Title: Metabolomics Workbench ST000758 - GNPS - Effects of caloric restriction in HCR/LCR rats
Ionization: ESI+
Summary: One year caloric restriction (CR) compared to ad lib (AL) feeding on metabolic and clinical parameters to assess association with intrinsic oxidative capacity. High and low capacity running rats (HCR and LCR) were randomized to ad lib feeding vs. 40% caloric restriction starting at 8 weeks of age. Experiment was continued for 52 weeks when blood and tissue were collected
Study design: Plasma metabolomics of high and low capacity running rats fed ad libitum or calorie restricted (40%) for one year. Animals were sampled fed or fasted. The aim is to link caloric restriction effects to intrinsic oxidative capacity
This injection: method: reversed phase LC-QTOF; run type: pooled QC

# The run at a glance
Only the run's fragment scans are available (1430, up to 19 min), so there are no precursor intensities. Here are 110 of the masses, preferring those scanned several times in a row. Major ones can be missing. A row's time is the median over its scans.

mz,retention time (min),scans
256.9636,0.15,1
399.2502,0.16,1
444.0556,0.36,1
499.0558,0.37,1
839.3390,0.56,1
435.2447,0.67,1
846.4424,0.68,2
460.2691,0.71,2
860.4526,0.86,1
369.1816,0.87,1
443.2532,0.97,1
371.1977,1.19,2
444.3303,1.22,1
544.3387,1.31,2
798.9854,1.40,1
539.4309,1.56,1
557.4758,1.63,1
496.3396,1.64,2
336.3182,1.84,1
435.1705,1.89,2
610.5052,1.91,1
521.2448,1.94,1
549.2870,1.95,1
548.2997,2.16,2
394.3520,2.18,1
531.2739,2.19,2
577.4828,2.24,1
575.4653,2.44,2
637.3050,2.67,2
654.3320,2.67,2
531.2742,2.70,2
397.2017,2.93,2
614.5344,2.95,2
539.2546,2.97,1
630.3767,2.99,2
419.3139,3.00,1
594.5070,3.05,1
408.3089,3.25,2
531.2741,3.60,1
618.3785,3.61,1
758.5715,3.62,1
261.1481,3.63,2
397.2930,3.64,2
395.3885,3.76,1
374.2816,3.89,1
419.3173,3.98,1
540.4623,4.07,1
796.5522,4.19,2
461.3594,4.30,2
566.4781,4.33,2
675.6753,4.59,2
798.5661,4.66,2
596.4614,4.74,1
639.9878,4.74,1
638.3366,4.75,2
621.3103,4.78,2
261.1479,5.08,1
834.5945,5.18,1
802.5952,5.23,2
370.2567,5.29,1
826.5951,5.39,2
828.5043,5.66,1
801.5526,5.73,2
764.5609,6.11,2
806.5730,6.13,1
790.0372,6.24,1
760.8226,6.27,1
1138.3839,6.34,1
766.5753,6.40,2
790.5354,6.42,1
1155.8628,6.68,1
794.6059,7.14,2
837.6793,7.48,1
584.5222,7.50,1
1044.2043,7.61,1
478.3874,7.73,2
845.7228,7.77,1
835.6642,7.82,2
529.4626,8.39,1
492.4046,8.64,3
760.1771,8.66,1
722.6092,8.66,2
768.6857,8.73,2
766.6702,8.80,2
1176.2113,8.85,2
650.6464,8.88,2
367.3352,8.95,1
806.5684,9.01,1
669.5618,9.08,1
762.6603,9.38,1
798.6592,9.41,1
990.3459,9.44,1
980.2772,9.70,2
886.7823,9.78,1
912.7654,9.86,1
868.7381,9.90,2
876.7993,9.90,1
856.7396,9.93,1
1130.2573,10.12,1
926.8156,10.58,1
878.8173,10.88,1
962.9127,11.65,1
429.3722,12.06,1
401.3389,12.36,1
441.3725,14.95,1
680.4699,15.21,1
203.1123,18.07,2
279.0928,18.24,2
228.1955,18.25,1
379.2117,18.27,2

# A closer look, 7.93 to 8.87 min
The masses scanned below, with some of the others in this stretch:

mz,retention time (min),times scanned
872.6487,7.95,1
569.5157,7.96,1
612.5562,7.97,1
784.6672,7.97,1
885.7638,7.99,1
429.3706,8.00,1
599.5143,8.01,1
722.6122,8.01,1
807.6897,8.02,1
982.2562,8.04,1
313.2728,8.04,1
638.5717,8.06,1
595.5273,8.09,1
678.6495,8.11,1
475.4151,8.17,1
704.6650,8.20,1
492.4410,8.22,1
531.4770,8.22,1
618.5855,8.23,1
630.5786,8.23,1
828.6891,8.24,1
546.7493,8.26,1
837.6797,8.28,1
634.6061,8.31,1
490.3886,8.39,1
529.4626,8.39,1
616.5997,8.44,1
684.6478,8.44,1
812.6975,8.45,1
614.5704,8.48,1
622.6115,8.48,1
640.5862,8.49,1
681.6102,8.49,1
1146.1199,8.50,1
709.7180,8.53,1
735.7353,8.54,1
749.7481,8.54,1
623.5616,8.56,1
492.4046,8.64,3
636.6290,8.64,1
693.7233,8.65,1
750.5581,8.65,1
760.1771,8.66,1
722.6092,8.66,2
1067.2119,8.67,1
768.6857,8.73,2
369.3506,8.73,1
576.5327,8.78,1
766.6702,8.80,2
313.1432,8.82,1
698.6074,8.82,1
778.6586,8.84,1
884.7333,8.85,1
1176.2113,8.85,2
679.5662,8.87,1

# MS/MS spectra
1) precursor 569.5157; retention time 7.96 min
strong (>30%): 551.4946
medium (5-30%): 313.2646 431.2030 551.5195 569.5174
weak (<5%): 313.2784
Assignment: Ion formula probably C35H69O5+. This ion alone may not settle the call. Much of the strong signal is not assigned to this ion.

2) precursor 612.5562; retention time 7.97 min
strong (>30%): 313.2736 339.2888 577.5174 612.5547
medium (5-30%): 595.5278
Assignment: Fragments are those of a diacylglycerol. Mass fits DG 16:0_18:1, C37H70O5, as [M+NH4]+. Double-bond positions are not determined.
Annotated peaks:
- 313.2736 C19H37O3+
- 339.2888 C21H39O3+
- 577.5174 C37H69O4+ loss of H2O + NH3
- 595.5278 C37H71O5+ loss of NH3
- 612.5547 C37H74NO5+ precursor

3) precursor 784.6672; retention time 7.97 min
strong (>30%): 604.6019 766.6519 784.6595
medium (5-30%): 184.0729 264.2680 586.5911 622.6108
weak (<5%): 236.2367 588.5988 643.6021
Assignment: Ion C46H90NO8+, likely [M+H]+ of C46H89NO8; structure open. Likely class: Sphingolipids.
Annotated peaks:
- 236.2367 C16H30N+
- 264.2680 C18H34N+
- 586.5911 C40H76NO+ loss of C6H14O7
- 604.6019 C40H78NO2+ loss of C6H12O6
- 622.6108 C40H80NO3+ loss of C6H10O5
- 766.6519 C46H88NO7+ loss of H2O
- 784.6595 C46H90NO8+ precursor

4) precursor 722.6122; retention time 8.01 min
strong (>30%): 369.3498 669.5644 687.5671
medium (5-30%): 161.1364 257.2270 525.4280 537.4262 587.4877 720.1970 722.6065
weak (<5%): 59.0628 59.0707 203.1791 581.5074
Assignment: Probably CE 20:4;O2, C47H76O4, as [M+NH4]+.
Annotated peaks:
- 257.2270 C19H29+
- 369.3498 C27H45+
- 525.4280 C35H57O3+ loss of C12H23NO
- 587.4877 C37H65NO4+•
- 669.5644 C47H73O2+ loss of 2 H2O + NH3
- 722.6065 C47H80NO4+ precursor

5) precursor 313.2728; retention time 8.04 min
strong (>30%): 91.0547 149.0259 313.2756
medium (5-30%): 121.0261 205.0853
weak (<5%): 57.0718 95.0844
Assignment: Ion formula probably C19H37O3+. Possibly formed in the source.

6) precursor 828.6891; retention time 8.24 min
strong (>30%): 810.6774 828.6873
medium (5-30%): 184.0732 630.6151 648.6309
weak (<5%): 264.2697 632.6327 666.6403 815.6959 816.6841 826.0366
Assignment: Mass differences fit H2O to 810.6774, C6H12O6 to 648.6309. No formula scored well. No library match.

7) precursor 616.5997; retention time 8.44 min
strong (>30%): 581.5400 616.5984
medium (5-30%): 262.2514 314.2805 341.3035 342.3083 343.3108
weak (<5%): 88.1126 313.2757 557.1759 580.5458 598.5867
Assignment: Ion formula probably C41H78NO2+. A better scan would help confirm this. Much of the strong signal is not assigned to this ion.

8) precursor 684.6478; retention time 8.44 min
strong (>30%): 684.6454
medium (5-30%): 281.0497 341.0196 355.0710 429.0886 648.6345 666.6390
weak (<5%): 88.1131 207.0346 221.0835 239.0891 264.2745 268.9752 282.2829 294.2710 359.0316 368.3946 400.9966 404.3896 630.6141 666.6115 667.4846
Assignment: Mass differences fit H2O to 666.6390. By mass alone: 88.1131 C5H14N+. No formula scored well. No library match.

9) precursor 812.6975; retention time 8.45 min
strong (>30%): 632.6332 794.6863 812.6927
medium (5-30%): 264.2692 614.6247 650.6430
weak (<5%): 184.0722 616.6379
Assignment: Ion C48H94NO8+, likely [M+H]+ of C48H93NO8; structure open. Likely class: Sphingolipids.
Annotated peaks:
- 264.2692 C18H34N+
- 614.6247 C42H80NO+ loss of C6H14O7
- 632.6332 C42H82NO2+ loss of C6H12O6
- 650.6430 C42H84NO3+ loss of C6H10O5
- 794.6863 C48H92NO7+ loss of H2O
- 812.6927 C48H94NO8+ precursor

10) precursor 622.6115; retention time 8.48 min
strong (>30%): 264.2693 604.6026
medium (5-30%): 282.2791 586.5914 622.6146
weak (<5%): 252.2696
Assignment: The fragments point to ceramide: Cer 18:1;O2/22:0, C40H79NO3, [M+H]+.
Annotated peaks:
- 264.2693 C18H34N+
- 282.2791 C18H36NO+
- 586.5914 C40H76NO+ loss of 2 H2O
- 604.6026 C40H78NO2+ loss of H2O
- 622.6146 C40H80NO3+ precursor

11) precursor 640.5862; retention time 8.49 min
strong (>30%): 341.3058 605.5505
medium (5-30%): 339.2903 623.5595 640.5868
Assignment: The fragments point to diacylglycerol: DG 18:0_18:1, C39H74O5, [M+NH4]+.
Annotated peaks:
- 339.2903 C21H39O3+
- 341.3058 C21H41O3+
- 605.5505 C39H73O4+ loss of H2O + NH3
- 623.5595 C39H75O5+ loss of NH3
- 640.5868 C39H78NO5+ precursor

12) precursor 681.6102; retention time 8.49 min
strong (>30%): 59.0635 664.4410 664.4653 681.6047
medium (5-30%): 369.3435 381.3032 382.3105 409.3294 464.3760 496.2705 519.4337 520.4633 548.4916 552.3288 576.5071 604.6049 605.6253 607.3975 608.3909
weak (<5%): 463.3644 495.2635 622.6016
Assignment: Ion formula probably C41H81N2O5+. This ion alone may not settle the call.

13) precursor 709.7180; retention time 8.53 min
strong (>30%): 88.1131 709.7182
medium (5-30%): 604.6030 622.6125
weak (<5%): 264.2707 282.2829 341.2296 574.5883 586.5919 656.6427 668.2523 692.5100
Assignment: By mass alone: 88.1131 C5H14N+. Formula candidates: C45H93N2O3+ 0.28. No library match.

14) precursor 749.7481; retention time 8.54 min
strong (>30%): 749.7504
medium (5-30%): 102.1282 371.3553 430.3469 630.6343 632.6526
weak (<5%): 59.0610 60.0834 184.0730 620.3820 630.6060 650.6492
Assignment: By mass alone: 102.1282 C6H16N+, 59.0610 C2H7N2+. No formula scored well. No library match.

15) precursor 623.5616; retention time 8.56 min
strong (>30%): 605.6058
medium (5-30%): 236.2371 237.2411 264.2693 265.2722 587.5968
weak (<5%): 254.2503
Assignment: Elutes with scan 11, and the two masses fit one molecule, C39H74O5, as [M+NH4]+ there and [M+H]+ here. The ion is then C39H75O5+.

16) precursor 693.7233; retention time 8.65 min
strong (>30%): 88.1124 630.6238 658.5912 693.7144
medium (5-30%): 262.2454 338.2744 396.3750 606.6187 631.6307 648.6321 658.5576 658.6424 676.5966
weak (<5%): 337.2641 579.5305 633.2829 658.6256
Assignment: Likely inorganic or metal-containing ion. A better scan would help confirm this.

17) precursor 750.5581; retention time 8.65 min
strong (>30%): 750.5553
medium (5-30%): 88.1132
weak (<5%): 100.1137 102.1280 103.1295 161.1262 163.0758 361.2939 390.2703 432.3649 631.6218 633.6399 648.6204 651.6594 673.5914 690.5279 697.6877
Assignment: By mass alone: 102.1280 C6H16N+, 88.1132 C5H14N+. No formula scored well. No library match.

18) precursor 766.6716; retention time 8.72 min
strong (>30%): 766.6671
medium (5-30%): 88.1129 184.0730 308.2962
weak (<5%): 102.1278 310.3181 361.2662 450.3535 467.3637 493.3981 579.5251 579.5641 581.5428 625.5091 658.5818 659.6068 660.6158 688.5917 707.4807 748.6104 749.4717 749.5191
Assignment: By mass alone: 102.1278 C6H16N+, 88.1129 C5H14N+. No formula scored well. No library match.

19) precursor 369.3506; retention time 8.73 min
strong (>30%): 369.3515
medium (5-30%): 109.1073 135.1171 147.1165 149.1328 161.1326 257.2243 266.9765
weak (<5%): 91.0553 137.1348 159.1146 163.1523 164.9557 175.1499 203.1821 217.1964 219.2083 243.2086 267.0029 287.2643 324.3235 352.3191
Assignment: Composition C27H45+; not identified further.

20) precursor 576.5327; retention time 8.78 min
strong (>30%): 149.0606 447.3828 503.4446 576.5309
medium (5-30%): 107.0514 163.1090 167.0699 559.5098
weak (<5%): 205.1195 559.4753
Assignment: Formula candidates: C37H70NO3+ 0.85. Under C37H70NO3+: assigned ions: 559.5098 C37H67O3+, 503.4446 C33H59O3+, 447.3828 C29H51O3+, 167.0699 C9H11O3+, 149.0606 C9H9O2+. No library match.

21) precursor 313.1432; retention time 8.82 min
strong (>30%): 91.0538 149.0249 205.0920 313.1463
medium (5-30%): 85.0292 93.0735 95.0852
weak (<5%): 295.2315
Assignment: Composition C19H21O4+; not identified further. A better scan would help confirm this.

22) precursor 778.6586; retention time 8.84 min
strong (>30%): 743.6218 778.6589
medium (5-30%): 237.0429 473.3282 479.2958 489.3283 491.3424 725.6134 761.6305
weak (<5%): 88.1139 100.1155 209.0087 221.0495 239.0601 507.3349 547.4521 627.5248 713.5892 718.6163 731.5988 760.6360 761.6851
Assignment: Mass differences fit NH3 to 761.6305, H2O + NH3 to 743.6218. No formula scored well. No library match.

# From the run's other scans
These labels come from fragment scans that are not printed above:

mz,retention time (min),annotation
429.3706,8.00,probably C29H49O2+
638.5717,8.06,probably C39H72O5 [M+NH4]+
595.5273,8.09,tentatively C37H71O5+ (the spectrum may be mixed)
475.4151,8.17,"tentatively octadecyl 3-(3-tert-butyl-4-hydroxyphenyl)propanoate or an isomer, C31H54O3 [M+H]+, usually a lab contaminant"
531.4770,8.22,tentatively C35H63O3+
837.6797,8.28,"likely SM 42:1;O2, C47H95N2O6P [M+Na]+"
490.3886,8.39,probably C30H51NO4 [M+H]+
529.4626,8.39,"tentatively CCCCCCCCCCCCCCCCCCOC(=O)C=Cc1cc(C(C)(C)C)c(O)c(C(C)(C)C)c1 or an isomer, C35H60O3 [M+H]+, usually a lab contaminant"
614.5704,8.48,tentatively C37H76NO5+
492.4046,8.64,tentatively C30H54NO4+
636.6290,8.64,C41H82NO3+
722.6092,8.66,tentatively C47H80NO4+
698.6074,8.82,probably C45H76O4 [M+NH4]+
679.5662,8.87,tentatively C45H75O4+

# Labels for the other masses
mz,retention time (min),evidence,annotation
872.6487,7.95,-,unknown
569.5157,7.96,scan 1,tentatively C35H69O5+ (the spectrum may be mixed)
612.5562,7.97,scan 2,"DG 16:0_18:1, C37H70O5 [M+NH4]+"
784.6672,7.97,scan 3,probably C46H89NO8 [M+H]+
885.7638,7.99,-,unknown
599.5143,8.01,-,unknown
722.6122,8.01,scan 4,"likely CE 20:4;O2, C47H76O4 [M+NH4]+"
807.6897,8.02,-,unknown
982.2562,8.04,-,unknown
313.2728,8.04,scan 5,tentatively C19H37O3+
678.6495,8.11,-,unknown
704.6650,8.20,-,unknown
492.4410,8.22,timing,"probably [M+NH4]+ of the molecule that gives 475.4151 (C31H54O3), usually a lab contaminant"
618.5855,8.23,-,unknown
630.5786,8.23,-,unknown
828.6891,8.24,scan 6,unknown
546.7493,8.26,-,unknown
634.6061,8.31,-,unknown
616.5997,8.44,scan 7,tentatively C41H78NO2+ (the spectrum may be mixed)
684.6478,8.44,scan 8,unknown
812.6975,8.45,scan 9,probably C48H93NO8 [M+H]+
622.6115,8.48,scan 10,"Cer 18:1;O2/22:0, C40H79NO3 [M+H]+"
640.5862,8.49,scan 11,"DG 18:0_18:1, C39H74O5 [M+NH4]+"
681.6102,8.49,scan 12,tentatively C41H81N2O5+
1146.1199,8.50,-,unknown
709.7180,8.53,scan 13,unknown
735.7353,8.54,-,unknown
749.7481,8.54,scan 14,unknown
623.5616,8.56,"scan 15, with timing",probably [M+H]+ of the molecule that gives 640.5862 (DG 18:0_18:1)
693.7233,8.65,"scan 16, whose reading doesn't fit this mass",unknown
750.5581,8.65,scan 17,unknown
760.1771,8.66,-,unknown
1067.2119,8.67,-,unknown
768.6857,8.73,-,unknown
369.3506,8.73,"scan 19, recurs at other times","probably C27H45+ (perhaps background, or a peak's tail)"
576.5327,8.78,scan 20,unknown
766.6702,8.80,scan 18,unknown
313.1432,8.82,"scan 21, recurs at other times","probably C19H21O4+ (perhaps background, or a peak's tail)"
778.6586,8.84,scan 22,unknown
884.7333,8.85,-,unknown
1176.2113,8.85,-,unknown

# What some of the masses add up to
- At 8.17 min, 2 masses probably come from one molecule, tentatively octadecyl 3-(3-tert-butyl-4-hydroxyphenyl)propanoate or an isomer (C31H54O3), usually a lab contaminant: 475.4151 [M+H]+ and 492.4410 [M+NH4]+.
- At 8.49 min, 2 masses probably come from one molecule, DG 18:0_18:1 (C39H74O5): 640.5862 [M+NH4]+ and 623.5616 [M+H]+.